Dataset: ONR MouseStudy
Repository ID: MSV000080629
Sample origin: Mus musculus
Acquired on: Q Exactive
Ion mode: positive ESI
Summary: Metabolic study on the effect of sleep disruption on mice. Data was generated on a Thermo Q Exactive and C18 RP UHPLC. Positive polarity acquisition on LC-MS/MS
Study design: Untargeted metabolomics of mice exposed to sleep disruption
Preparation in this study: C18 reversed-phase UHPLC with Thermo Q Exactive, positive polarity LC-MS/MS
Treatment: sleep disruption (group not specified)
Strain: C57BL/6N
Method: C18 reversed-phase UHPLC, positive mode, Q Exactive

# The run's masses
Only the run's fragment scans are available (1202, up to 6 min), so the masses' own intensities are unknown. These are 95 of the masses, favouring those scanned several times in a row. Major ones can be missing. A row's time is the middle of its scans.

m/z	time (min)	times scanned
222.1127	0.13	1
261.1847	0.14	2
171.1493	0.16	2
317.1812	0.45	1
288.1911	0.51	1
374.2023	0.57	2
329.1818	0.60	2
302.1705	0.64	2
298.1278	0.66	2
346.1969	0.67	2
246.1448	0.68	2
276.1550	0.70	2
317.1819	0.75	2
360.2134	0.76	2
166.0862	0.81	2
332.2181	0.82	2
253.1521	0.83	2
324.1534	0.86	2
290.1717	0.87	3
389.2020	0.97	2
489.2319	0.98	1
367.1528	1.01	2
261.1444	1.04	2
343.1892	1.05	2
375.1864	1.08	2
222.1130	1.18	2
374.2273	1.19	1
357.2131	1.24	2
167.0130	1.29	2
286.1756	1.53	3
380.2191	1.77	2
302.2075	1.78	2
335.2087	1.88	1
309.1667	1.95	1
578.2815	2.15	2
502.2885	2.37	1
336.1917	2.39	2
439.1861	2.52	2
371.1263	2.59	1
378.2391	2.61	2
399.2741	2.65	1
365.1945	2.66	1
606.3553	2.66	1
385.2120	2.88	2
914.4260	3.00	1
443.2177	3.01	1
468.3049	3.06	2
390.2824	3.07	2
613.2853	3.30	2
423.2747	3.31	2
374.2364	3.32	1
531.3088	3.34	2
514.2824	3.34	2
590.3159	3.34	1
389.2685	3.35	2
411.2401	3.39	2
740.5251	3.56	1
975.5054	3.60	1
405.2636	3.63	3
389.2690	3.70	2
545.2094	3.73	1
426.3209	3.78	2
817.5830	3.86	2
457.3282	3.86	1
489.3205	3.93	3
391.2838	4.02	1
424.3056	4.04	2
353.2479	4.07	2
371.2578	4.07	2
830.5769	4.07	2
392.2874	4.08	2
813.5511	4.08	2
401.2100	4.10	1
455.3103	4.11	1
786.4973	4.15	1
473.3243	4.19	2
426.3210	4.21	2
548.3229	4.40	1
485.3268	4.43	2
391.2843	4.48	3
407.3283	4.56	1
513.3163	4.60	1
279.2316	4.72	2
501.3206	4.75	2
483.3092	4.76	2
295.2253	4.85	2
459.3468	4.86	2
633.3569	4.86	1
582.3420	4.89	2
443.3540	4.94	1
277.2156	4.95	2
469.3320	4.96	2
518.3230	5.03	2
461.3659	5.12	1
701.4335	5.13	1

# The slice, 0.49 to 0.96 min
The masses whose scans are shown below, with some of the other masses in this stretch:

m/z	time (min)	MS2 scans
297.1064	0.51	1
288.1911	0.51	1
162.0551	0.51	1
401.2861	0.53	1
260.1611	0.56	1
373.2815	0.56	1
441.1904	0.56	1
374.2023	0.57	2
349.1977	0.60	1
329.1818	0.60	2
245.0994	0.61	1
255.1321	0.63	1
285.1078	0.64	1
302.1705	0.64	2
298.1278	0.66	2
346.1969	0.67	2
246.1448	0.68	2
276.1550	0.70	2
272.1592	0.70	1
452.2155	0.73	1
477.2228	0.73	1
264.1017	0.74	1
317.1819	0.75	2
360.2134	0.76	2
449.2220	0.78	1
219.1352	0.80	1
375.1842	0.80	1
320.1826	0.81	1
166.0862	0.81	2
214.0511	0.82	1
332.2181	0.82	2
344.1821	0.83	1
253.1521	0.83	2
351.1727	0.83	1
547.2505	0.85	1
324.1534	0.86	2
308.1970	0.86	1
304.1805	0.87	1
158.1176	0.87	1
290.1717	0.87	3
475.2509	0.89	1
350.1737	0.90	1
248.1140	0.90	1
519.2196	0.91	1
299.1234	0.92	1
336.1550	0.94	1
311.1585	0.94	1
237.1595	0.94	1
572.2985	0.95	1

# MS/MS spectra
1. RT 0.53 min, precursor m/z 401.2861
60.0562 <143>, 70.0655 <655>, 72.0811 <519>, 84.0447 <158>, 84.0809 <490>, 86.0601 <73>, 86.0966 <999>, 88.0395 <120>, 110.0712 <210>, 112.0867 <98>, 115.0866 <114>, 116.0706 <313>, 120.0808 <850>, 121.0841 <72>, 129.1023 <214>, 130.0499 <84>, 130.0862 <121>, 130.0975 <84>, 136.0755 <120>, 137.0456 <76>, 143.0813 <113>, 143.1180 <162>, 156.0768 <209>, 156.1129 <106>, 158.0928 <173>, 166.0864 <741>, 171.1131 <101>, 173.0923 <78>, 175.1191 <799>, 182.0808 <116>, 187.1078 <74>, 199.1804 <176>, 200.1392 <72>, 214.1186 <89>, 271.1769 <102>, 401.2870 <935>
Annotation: Tentatively Arg-Ile-Leu, CCC(C)C(NC(=O)C(N)CCCN=C(N)N)C(=O)NC(CC(C)C)C(=O)O or a related isomer (C18H36N6O4, [M+H]+). (p = 0.51).
Annotated peaks:
m/z 401.2870 C18H37N6O4+ (precursor)
m/z 271.1769 C12H23N4O3+
m/z 214.1186 C9H16N3O3+
m/z 200.1392 C9H18N3O2+
m/z 199.1804 C11H23N2O+
m/z 187.1078 C8H15N2O3+
m/z 182.0808 C9H12NO3+
m/z 175.1191 C6H15N4O2+
m/z 173.0923 C7H13N2O3+
m/z 171.1131 C8H15N2O2+
m/z 166.0864 C9H12NO2+
m/z 158.0928 C6H12N3O2+
m/z 156.1129 C7H14N3O+
m/z 156.0768 C6H10N3O2+
m/z 143.1180 C7H15N2O+
m/z 143.0813 C6H11N2O2+
m/z 137.0456 C5H5N4O+
m/z 136.0755 C8H10NO+
m/z 130.0975 C5H12N3O+
m/z 130.0862 C6H12NO2+
m/z 130.0499 C5H8NO3+
m/z 129.1023 C6H13N2O+
m/z 120.0808 C8H10N+
m/z 116.0706 C5H10NO2+
m/z 115.0866 C5H11N2O+
m/z 112.0867 C5H10N3+
m/z 110.0712 C5H8N3+
m/z 88.0395 C3H6NO2+
m/z 86.0966 C5H12N+
m/z 86.0601 C4H8NO+
m/z 84.0809 C5H10N+
m/z 84.0447 C4H6NO+
m/z 72.0811 C4H10N+
m/z 70.0655 C4H8N+

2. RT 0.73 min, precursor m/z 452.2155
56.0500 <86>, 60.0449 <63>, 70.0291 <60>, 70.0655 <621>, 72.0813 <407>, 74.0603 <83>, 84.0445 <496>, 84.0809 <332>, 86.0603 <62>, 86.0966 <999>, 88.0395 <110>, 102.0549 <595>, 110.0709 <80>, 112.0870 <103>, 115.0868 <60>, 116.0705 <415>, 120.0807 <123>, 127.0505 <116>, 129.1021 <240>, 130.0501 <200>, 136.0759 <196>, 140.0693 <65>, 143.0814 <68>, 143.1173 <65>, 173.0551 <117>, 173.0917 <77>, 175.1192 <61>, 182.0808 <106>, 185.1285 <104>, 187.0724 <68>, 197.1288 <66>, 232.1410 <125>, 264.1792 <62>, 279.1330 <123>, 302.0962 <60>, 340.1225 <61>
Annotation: By mass alone: 173.0917 C7H13N2O3+, 173.0551 C6H9N2O4+, 143.0814 C6H11N2O2+, 136.0759 C8H10NO+, 130.0501 C5H8NO3+, 120.0807 C8H10N+, 116.0705 C5H10NO2+, 115.0868 C5H11N2O+, 110.0709 C5H8N3+, 102.0549 C4H8NO2+, 88.0395 C3H6NO2+, 86.0966 C5H12N+, 86.0603 C4H8NO+, 84.0809 C5H10N+, 84.0445 C4H6NO+, 74.0603 C3H8NO+, 72.0813 C4H10N+, 70.0655 C4H8N+, 70.0291 C3H4NO+, 60.0449 C2H6NO+, 56.0500 C3H6N+. No formula scored well. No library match.

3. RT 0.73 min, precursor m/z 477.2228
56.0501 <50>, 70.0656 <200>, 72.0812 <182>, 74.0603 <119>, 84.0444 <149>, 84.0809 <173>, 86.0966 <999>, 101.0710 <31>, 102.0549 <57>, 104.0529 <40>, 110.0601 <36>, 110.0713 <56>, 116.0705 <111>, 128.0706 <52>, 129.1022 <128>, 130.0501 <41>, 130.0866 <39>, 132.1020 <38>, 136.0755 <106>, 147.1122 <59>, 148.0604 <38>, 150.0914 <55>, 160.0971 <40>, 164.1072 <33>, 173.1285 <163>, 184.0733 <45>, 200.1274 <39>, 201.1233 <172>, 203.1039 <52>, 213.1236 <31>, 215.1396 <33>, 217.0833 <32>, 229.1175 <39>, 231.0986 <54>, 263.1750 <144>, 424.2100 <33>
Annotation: By mass alone: 147.1122 C6H15N2O2+, 116.0705 C5H10NO2+, 102.0549 C4H8NO2+, 86.0966 C5H12N+, 84.0809 C5H10N+, 84.0444 C4H6NO+, 74.0603 C3H8NO+, 72.0812 C4H10N+, 70.0656 C4H8N+, 56.0501 C3H6N+. Candidate ion formulas, none certain: C24H33N2O8+ 0.19. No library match.

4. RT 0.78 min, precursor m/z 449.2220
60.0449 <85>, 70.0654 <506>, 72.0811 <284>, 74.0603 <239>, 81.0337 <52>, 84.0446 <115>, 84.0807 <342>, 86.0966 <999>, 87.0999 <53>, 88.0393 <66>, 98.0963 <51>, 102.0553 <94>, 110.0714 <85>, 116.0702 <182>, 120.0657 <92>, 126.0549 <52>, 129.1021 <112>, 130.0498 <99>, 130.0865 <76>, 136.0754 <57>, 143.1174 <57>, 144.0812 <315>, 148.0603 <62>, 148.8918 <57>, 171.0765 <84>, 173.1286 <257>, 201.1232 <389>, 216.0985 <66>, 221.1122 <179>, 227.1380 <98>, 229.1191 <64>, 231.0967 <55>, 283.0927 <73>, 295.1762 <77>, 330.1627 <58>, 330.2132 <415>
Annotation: Ion formula probably C18H33N4O9+. This scan alone may not settle the call. (p = 0.56).
Annotated peaks:
m/z 231.0967 C9H15N2O5+
m/z 229.1191 C10H17N2O4+
m/z 227.1380 C11H19N2O3+
m/z 221.1122 C8H17N2O5+
m/z 216.0985 C8H14N3O4+
m/z 201.1232 C9H17N2O3+
m/z 173.1286 C8H17N2O2+
m/z 171.0765 C7H11N2O3+
m/z 148.0603 C5H10NO4+
m/z 144.0812 C10H10N+
m/z 143.1174 C7H15N2O+
m/z 136.0754 C8H10NO+
m/z 130.0865 C6H12NO2+
m/z 130.0498 C5H8NO3+
m/z 129.1021 C6H13N2O+
m/z 126.0549 C6H8NO2+
m/z 120.0657 C4H10NO3+
m/z 116.0702 C5H10NO2+
m/z 110.0714 C5H8N3+
m/z 102.0553 C4H8NO2+
m/z 98.0963 C6H12N+
m/z 88.0393 C3H6NO2+
m/z 86.0966 C5H12N+
m/z 84.0807 C5H10N+
m/z 84.0446 C4H6NO+
m/z 81.0337 C5H5O+
m/z 74.0603 C3H8NO+
m/z 72.0811 C4H10N+
m/z 70.0654 C4H8N+
m/z 60.0449 C2H6NO+

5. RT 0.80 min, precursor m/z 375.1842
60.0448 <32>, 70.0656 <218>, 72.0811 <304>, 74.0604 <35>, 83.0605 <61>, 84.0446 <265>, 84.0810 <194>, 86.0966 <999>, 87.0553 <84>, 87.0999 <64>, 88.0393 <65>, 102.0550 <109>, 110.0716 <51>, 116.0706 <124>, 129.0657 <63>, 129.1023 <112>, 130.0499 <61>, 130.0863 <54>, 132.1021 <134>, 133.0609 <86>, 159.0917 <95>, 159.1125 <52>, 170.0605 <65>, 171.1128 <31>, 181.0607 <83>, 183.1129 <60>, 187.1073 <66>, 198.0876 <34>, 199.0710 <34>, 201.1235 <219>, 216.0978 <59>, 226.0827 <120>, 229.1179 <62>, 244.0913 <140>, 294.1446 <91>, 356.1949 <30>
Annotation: Tentatively Asn-Glu-Ile, CCC(C)C(NC(=O)C(CCC(=O)O)NC(=O)C(N)CC(N)=O)C(=O)O or a related isomer (C15H26N4O7, [M+H]+). (p = 0.51).
Annotated peaks:
m/z 294.1446 C14H20N3O4+
m/z 244.0913 C9H14N3O5+
m/z 229.1179 C10H17N2O4+
m/z 226.0827 C9H12N3O4+
m/z 216.0978 C8H14N3O4+
m/z 201.1235 C9H17N2O3+
m/z 187.1073 C8H15N2O3+
m/z 183.1129 C9H15N2O2+
m/z 181.0607 C8H9N2O3+
m/z 170.0605 C11H8NO+
m/z 159.1125 C7H15N2O2+
m/z 159.0917 C10H11N2+
m/z 133.0609 C4H9N2O3+
m/z 132.1021 C6H14NO2+
m/z 130.0863 C6H12NO2+
m/z 130.0499 C5H8NO3+
m/z 129.1023 C6H13N2O+
m/z 129.0657 C5H9N2O2+
m/z 116.0706 C5H10NO2+
m/z 110.0716 C5H8N3+
m/z 102.0550 C4H8NO2+
m/z 88.0393 C3H6NO2+
m/z 87.0553 C3H7N2O+
m/z 86.0966 C5H12N+
m/z 84.0810 C5H10N+
m/z 84.0446 C4H6NO+
m/z 83.0605 C4H7N2+
m/z 72.0811 C4H10N+
m/z 70.0656 C4H8N+

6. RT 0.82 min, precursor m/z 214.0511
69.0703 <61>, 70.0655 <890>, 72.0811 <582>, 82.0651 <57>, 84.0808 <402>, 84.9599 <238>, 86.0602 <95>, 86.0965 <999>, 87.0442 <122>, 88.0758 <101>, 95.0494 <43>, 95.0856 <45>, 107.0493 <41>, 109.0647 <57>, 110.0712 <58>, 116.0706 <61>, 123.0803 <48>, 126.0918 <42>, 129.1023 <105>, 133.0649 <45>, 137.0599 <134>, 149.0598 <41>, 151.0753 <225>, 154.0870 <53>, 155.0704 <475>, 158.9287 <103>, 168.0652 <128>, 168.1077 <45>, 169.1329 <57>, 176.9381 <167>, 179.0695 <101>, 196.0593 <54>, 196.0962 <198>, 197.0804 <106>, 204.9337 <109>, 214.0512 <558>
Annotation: No formula scored well. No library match.

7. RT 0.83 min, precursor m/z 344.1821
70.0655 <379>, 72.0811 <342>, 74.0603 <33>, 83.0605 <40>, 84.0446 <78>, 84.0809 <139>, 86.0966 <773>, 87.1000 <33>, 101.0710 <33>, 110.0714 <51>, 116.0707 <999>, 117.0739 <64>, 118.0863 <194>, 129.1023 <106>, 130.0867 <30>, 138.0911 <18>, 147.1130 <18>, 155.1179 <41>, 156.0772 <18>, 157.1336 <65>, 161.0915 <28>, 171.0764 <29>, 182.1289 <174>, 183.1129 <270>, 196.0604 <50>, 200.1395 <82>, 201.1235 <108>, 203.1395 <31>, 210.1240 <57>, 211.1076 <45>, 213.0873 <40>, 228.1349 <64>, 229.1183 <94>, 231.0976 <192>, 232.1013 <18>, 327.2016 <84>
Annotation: Tentatively Leu-Asp-Pro, CC(C)CC(N)C(=O)NC(CC(=O)O)C(=O)N1CCCC1C(=O)O or a related isomer (C15H25N3O6, [M+H]+). (p = 0.51).
Annotated peaks:
m/z 231.0976 C9H15N2O5+
m/z 229.1183 C10H17N2O4+
m/z 228.1349 C10H18N3O3+
m/z 211.1076 C10H15N2O3+
m/z 210.1240 C10H16N3O2+
m/z 201.1235 C9H17N2O3+
m/z 200.1395 C9H18N3O2+
m/z 196.0604 C9H10NO4+
m/z 183.1129 C9H15N2O2+
m/z 182.1289 C9H16N3O+
m/z 157.1336 C8H17N2O+
m/z 155.1179 C8H15N2O+
m/z 129.1023 C6H13N2O+
m/z 118.0863 C5H12NO2+
m/z 116.0707 C5H10NO2+
m/z 110.0714 C5H8N3+
m/z 86.0966 C5H12N+
m/z 84.0809 C5H10N+
m/z 84.0446 C4H6NO+
m/z 72.0811 C4H10N+
m/z 70.0655 C4H8N+
Candidates for C15H25N3O6 [M+H]+, with the chance of each:
Leu-Asp-Pro, CC(C)CC(N)C(=O)NC(CC(=O)O)C(=O)N1CCCC1C(=O)O: 17%
Ile-Asp-Pro, CCC(C)C(N)C(=O)NC(CC(=O)O)C(=O)N1CCCC1C(=O)O: 8%
other: 75%

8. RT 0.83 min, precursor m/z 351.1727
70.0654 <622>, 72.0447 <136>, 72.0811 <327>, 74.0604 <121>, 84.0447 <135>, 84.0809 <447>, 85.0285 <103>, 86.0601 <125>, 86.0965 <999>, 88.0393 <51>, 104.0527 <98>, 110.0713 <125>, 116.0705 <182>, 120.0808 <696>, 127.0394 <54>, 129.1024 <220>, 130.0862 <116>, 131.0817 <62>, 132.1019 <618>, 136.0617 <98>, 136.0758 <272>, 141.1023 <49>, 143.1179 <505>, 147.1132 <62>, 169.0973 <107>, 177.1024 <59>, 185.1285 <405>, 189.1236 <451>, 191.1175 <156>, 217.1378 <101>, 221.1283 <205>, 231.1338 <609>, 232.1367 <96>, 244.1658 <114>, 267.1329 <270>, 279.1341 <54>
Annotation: By mass alone: 129.1024 C6H13N2O+, 127.0394 C6H7O3+, 120.0808 C8H10N+, 116.0705 C5H10NO2+, 88.0393 C3H6NO2+, 86.0965 C5H12N+, 86.0601 C4H8NO+, 85.0285 C4H5O2+, 84.0809 C5H10N+, 84.0447 C4H6NO+, 74.0604 C3H8NO+, 72.0811 C4H10N+, 72.0447 C3H6NO+, 70.0654 C4H8N+. No formula scored well. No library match.

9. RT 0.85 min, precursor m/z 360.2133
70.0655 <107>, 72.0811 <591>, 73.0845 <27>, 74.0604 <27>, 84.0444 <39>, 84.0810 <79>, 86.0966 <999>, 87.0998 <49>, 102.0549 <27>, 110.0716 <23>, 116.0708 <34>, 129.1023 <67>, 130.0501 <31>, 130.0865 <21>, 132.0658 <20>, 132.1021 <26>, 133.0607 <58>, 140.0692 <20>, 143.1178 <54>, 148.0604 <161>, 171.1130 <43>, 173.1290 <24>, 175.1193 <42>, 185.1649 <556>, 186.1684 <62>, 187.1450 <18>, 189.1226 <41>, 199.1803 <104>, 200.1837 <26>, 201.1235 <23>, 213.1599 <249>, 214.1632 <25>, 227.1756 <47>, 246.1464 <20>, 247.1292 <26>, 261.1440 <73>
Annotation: Tentatively Leu-Val-Glu, CC(C)CC(N)C(=O)NC(C(=O)NC(CCC(=O)O)C(=O)O)C(C)C or a related isomer (C16H29N3O6, [M+H]+). (p = 0.51).
Annotated peaks:
m/z 261.1440 C11H21N2O5+ loss of C5H9NO
m/z 227.1756 C12H23N2O2+
m/z 213.1599 C11H21N2O2+
m/z 199.1803 C11H23N2O+
m/z 189.1226 C8H17N2O3+
m/z 185.1649 C10H21N2O+
m/z 171.1130 C8H15N2O2+
m/z 148.0604 C5H10NO4+
m/z 143.1178 C7H15N2O+
m/z 133.0607 C4H9N2O3+
m/z 129.1023 C6H13N2O+
m/z 86.0966 C5H12N+
m/z 84.0810 C5H10N+
m/z 72.0811 C4H10N+
m/z 70.0655 C4H8N+
Candidates for C16H29N3O6 [M+H]+, with the chance of each:
Leu-Val-Glu, CC(C)CC(N)C(=O)NC(C(=O)NC(CCC(=O)O)C(=O)O)C(C)C: 8%
Val-Leu-Glu, CC(C)CC(NC(=O)C(N)C(C)C)C(=O)NC(CCC(=O)O)C(=O)O: 6%
other: 86%

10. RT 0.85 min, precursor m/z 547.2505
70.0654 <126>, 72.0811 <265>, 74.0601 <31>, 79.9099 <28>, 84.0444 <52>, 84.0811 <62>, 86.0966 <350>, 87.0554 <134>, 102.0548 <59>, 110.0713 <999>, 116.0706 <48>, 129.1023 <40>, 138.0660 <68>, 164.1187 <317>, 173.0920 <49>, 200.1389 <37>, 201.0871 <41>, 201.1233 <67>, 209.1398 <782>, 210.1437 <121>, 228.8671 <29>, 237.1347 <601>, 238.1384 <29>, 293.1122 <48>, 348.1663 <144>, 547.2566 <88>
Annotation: Ion C25H35N6O8+, likely [M+H]+ of C25H34N6O8; structure open. This scan alone may not settle the call. (p = 0.81).
Annotated peaks:
m/z 547.2566 C25H35N6O8+ (precursor)
m/z 293.1122 C14H17N2O5+
m/z 237.1347 C11H17N4O2+
m/z 209.1398 C10H17N4O+
m/z 201.1233 C9H17N2O3+
m/z 173.0920 C7H13N2O3+
m/z 164.1187 C9H14N3+
m/z 138.0660 C6H8N3O+
m/z 116.0706 C5H10NO2+
m/z 110.0713 C5H8N3+
m/z 102.0548 C4H8NO2+
m/z 87.0554 C3H7N2O+
m/z 86.0966 C5H12N+
m/z 84.0811 C5H10N+
m/z 84.0444 C4H6NO+
m/z 72.0811 C4H10N+
m/z 70.0654 C4H8N+
Candidates for C25H34N6O8 [M+H]+, with the chance of each:
CC(C)C(NC(=O)C(N)Cc1cnc[nH]1)C(=O)NC(CCC(=O)O)C(=O)NC(Cc1ccc(O)cc1)C(=O)O (in silico): 12%
other: 88%

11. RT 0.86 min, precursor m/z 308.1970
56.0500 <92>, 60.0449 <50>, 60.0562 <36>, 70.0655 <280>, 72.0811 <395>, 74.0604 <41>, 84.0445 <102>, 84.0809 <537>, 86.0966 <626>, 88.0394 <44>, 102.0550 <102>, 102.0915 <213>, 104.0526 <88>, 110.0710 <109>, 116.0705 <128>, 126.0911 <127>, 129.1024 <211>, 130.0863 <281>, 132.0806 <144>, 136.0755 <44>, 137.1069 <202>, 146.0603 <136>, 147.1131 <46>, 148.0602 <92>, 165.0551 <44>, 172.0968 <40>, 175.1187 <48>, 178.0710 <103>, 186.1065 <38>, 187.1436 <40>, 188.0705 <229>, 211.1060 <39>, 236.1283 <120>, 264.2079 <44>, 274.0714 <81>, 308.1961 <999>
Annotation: Ion formula probably C16H26N3O3+. This scan alone may not settle the call. (p = 0.70).
Annotated peaks:
m/z 308.1961 C16H26N3O3+ (precursor)
m/z 264.2079 C15H26N3O+ loss of CO2
m/z 236.1283 C13H18NO3+ loss of C3H8N2
m/z 187.1436 C9H19N2O2+
m/z 172.0968 C8H14NO3+
m/z 165.0551 C9H9O3+
m/z 147.1131 C6H15N2O2+
m/z 146.0603 C9H8NO+
m/z 137.1069 C8H13N2+
m/z 136.0755 C8H10NO+
m/z 132.0806 C9H10N+
m/z 130.0863 C6H12NO2+
m/z 129.1024 C6H13N2O+
m/z 126.0911 C7H12NO+
m/z 116.0705 C5H10NO2+
m/z 110.0710 C5H8N3+
m/z 102.0915 C5H12NO+
m/z 102.0550 C4H8NO2+
m/z 88.0394 C3H6NO2+
m/z 86.0966 C5H12N+
m/z 84.0809 C5H10N+
m/z 84.0445 C4H6NO+
m/z 74.0604 C3H8NO+
m/z 72.0811 C4H10N+
m/z 70.0655 C4H8N+
m/z 60.0449 C2H6NO+
m/z 56.0500 C3H6N+

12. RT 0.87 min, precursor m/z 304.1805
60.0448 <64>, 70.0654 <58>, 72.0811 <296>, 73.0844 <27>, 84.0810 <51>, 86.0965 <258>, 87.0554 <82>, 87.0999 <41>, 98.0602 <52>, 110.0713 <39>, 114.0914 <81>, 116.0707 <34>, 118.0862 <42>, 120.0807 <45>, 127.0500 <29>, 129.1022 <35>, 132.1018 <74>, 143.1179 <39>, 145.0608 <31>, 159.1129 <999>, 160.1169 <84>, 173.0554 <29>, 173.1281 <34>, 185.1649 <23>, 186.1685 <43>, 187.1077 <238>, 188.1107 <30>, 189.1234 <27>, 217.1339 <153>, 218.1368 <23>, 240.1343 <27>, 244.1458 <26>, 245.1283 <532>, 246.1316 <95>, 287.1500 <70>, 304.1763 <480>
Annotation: By mass alone: 87.0554 C3H7N2O+, 86.0965 C5H12N+, 84.0810 C5H10N+, 72.0811 C4H10N+, 70.0654 C4H8N+, 60.0448 C2H6NO+. No formula scored well. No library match.

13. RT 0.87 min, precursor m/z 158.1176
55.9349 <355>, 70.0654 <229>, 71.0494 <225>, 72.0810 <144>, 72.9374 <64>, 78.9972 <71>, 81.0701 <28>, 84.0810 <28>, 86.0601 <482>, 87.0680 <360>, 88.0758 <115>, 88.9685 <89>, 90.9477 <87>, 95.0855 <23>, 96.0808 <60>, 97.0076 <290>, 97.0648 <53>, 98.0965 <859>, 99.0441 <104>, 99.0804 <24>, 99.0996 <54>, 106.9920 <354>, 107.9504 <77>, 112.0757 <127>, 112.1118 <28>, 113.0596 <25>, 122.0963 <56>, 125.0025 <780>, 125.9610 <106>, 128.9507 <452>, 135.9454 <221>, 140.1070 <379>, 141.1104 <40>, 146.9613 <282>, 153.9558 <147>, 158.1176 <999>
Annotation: Ion formula probably C8H16NO2+. This scan alone may not settle the call.

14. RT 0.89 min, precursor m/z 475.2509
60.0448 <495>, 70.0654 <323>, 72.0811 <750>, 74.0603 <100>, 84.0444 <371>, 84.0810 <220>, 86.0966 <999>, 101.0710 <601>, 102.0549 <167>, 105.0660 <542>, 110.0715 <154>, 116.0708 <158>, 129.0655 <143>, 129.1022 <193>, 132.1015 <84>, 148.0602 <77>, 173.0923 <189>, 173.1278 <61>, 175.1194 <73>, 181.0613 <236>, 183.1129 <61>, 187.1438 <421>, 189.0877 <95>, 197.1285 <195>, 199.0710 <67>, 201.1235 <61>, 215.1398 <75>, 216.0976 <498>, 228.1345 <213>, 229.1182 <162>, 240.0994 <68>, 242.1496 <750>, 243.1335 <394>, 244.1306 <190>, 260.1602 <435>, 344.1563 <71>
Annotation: Ion C19H35N6O8+, likely [M+H]+ of C19H34N6O8; structure open. This scan alone may not settle the call. (p = 0.85).
Annotated peaks:
m/z 344.1563 C13H22N5O6+
m/z 260.1602 C11H22N3O4+
m/z 243.1335 C11H19N2O4+
m/z 242.1496 C11H20N3O3+
m/z 228.1345 C10H18N3O3+
m/z 216.0976 C8H14N3O4+
m/z 215.1398 C10H19N2O3+
m/z 201.1235 C9H17N2O3+
m/z 199.0710 C8H11N2O4+
m/z 197.1285 C10H17N2O2+
m/z 187.1438 C9H19N2O2+
m/z 183.1129 C9H15N2O2+
m/z 181.0613 C8H9N2O3+
m/z 175.1194 C6H15N4O2+
m/z 173.1278 C8H17N2O2+
m/z 173.0923 C7H13N2O3+
m/z 148.0602 C5H10NO4+
m/z 132.1015 C6H14NO2+
m/z 129.1022 C6H13N2O+
m/z 129.0655 C5H9N2O2+
m/z 116.0708 C5H10NO2+
m/z 110.0715 C5H8N3+
m/z 105.0660 C3H9N2O2+
m/z 102.0549 C4H8NO2+
m/z 101.0710 C4H9N2O+
m/z 86.0966 C5H12N+
m/z 84.0810 C5H10N+
m/z 84.0444 C4H6NO+
m/z 74.0603 C3H8NO+
m/z 72.0811 C4H10N+
m/z 70.0654 C4H8N+
m/z 60.0448 C2H6NO+
Candidates for C19H34N6O8 [M+H]+, with the chance of each:
CC(C)CC(NC(=O)C(NC(=O)C(CC(N)=O)NC(=O)C(N)CCC(N)=O)C(C)O)C(=O)O (in silico): 7%
CCC(C)C(NC(=O)C(NC(=O)C(CC(N)=O)NC(=O)C(N)CCC(N)=O)C(C)O)C(=O)O (in silico): 3%
other: 90%

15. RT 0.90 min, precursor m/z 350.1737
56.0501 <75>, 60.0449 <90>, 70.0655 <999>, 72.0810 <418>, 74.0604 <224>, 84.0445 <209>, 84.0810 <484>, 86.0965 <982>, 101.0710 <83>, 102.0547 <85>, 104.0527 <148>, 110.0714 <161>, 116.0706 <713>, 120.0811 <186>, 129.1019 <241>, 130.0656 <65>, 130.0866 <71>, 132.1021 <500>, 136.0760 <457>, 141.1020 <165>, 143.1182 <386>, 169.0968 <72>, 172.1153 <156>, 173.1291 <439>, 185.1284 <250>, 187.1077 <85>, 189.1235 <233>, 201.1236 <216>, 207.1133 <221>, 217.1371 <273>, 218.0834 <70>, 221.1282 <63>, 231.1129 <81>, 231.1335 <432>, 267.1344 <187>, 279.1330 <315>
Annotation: Ion formula probably C14H28N3O5S+. The call may need more than this one scan. (p = 0.59).
Annotated peaks:
m/z 267.1344 C13H19N2O4+
m/z 231.1335 C10H19N2O4+
m/z 231.1129 C13H15N2O2+
m/z 221.1282 C12H17N2O2+
m/z 218.0834 C9H16NO3S+
m/z 217.1371 C10H21N2OS+
m/z 207.1133 C11H15N2O2+
m/z 201.1236 C9H17N2O3+
m/z 189.1235 C8H17N2O3+
m/z 187.1077 C8H15N2O3+
m/z 185.1284 C9H17N2O2+
m/z 173.1291 C8H17N2O2+
m/z 172.1153 C9H18NS+
m/z 169.0968 C8H13N2O2+
m/z 143.1182 C7H15N2O+
m/z 141.1020 C7H13N2O+
m/z 136.0760 C8H10NO+
m/z 132.1021 C6H14NO2+
m/z 130.0866 C6H12NO2+
m/z 130.0656 C9H8N+
m/z 129.1019 C6H13N2O+
m/z 120.0811 C8H10N+
m/z 116.0706 C5H10NO2+
m/z 110.0714 C5H8N3+
m/z 104.0527 C4H10NS+
m/z 102.0547 C4H8NO2+
m/z 101.0710 C4H9N2O+
m/z 86.0965 C5H12N+
m/z 84.0810 C5H10N+
m/z 84.0445 C4H6NO+
m/z 74.0604 C3H8NO+
m/z 72.0810 C4H10N+
m/z 70.0655 C4H8N+
m/z 60.0449 C2H6NO+
m/z 56.0501 C3H6N+

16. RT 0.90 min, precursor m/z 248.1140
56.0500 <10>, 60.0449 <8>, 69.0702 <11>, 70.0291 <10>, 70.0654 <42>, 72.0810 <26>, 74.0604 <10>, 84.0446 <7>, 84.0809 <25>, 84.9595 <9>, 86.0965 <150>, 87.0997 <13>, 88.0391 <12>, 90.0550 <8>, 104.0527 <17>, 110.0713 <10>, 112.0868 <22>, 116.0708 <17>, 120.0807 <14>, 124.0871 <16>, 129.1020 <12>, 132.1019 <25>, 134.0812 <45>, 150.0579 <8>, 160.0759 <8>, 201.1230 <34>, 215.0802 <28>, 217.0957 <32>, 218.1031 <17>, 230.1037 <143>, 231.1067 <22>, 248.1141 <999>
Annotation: Ion formula probably C10H18NO6+. This scan alone may not settle the call. (p = 0.74).
Annotated peaks:
m/z 248.1141 C10H18NO6+ (precursor)
m/z 218.1031 C9H16NO5+ loss of CH2O
m/z 134.0812 C5H12NO3+
m/z 132.1019 C6H14NO2+
m/z 120.0807 C8H10N+
m/z 116.0708 C5H10NO2+
m/z 90.0550 C3H8NO2+
m/z 88.0391 C3H6NO2+
m/z 86.0965 C5H12N+
m/z 84.0809 C5H10N+
m/z 84.0446 C4H6NO+
m/z 74.0604 C3H8NO+
m/z 72.0810 C4H10N+
m/z 70.0654 C4H8N+
m/z 70.0291 C3H4NO+
m/z 69.0702 C5H9+
m/z 60.0449 C2H6NO+
m/z 56.0500 C3H6N+
Candidates for C10H17NO6 [M+H]+, with the chance of each:
O=C(O)C1CCCN1C1OCC(O)C(O)C1O: 7%
O=C(O)C1CCCN1C1OC(CO)C(O)C1O (in silico): 5%
O=C(OC1C(CO)OC(O)C1O)C1CCCN1: 3%
other: 85%

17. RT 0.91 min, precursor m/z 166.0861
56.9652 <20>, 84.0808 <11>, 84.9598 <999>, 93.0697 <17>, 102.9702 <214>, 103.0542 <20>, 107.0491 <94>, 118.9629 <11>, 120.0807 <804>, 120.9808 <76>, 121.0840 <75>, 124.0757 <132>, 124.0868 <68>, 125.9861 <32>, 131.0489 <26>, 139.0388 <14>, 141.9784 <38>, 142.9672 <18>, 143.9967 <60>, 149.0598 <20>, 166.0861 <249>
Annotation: The ion is C9H12NO2+. Possibly formed in the source. Much of the strong signal is not assigned to this ion.

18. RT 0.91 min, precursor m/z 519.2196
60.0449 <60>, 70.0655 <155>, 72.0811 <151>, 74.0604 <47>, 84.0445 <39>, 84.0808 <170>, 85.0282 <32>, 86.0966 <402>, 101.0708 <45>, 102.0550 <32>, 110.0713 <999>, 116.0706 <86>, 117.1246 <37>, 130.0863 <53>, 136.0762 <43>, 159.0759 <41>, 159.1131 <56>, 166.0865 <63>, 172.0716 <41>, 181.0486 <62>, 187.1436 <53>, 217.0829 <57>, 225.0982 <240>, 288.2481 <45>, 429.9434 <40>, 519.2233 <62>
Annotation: By mass alone: 116.0706 C5H10NO2+, 86.0966 C5H12N+, 84.0808 C5H10N+, 72.0811 C4H10N+, 70.0655 C4H8N+, 60.0449 C2H6NO+. No formula scored well. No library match.

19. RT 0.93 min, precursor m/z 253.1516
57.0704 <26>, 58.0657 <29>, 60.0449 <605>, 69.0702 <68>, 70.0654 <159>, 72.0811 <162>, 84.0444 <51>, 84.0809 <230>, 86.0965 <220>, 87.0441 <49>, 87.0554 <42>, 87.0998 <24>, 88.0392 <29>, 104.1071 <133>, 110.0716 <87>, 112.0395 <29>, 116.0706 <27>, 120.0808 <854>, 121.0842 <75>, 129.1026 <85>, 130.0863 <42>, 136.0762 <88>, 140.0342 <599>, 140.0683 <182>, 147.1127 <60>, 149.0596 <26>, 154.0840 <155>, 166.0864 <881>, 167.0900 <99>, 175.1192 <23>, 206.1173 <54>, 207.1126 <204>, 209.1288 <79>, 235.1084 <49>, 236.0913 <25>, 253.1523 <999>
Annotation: Ion formula probably C11H22N2NaO3+. (p = 0.72).
Annotated peaks:
m/z 253.1523 C11H22N2NaO3+ (precursor)
m/z 166.0864 C9H12NO2+
m/z 154.0840 C6H13NNaO2+ loss of C5H9NO
m/z 147.1127 C6H15N2O2+
m/z 140.0683 C5H11NNaO2+
m/z 136.0762 C8H10NO+
m/z 130.0863 C6H12NO2+
m/z 129.1026 C6H13N2O+
m/z 120.0808 C8H10N+
m/z 104.1071 C5H14NO+
m/z 87.0554 C3H7N2O+
m/z 87.0441 C4H7O2+
m/z 86.0965 C5H12N+
m/z 84.0809 C5H10N+
m/z 84.0444 C4H6NO+
m/z 72.0811 C4H10N+
m/z 70.0654 C4H8N+
m/z 69.0702 C5H9+
m/z 60.0449 C2H6NO+

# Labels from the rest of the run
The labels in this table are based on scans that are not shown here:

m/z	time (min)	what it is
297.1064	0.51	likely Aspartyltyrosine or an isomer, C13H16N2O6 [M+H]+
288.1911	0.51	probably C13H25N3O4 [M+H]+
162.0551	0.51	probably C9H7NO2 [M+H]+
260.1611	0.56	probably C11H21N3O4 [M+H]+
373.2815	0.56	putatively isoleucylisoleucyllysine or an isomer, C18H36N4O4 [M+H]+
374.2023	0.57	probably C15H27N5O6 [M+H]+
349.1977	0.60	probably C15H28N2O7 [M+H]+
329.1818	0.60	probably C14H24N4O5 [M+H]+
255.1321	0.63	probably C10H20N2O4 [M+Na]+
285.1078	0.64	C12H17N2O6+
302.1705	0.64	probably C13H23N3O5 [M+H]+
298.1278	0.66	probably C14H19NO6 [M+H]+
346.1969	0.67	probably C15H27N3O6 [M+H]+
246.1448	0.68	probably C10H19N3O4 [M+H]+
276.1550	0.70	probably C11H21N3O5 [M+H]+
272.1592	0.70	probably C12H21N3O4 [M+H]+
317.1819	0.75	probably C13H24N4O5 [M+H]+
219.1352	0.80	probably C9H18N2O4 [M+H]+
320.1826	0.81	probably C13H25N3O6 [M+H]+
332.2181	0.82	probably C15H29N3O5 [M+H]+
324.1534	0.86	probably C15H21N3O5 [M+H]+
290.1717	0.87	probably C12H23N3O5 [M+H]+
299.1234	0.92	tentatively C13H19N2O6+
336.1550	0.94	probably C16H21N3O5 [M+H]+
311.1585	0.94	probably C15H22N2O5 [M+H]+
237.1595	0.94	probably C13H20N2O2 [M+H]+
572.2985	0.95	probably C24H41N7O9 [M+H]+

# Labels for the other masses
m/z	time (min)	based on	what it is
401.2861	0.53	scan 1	tentatively Arg-Ile-Leu or an isomer, C18H36N6O4 [M+H]+
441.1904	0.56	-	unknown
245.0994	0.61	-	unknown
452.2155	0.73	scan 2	unknown
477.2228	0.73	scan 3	unknown
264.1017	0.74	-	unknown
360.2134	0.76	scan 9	tentatively Leu-Val-Glu or an isomer, C16H29N3O6 [M+H]+
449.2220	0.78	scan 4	tentatively C18H33N4O9+
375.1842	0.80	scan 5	tentatively Asn-Glu-Ile or an isomer, C15H26N4O7 [M+H]+
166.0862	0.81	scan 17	probably C9H12NO2+ (the spectrum may be mixed)
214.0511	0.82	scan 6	unknown
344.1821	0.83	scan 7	tentatively Leu-Asp-Pro or an isomer, C15H25N3O6 [M+H]+
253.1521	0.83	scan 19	tentatively C11H22N2NaO3+
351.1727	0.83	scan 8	unknown
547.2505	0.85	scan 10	probably C25H34N6O8 [M+H]+
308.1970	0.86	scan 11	tentatively C16H26N3O3+
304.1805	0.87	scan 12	unknown
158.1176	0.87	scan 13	tentatively C8H16NO2+
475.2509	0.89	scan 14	probably C19H34N6O8 [M+H]+
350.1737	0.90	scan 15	tentatively C14H28N3O5S+
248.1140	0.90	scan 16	tentatively C10H18NO6+
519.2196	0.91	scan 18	unknown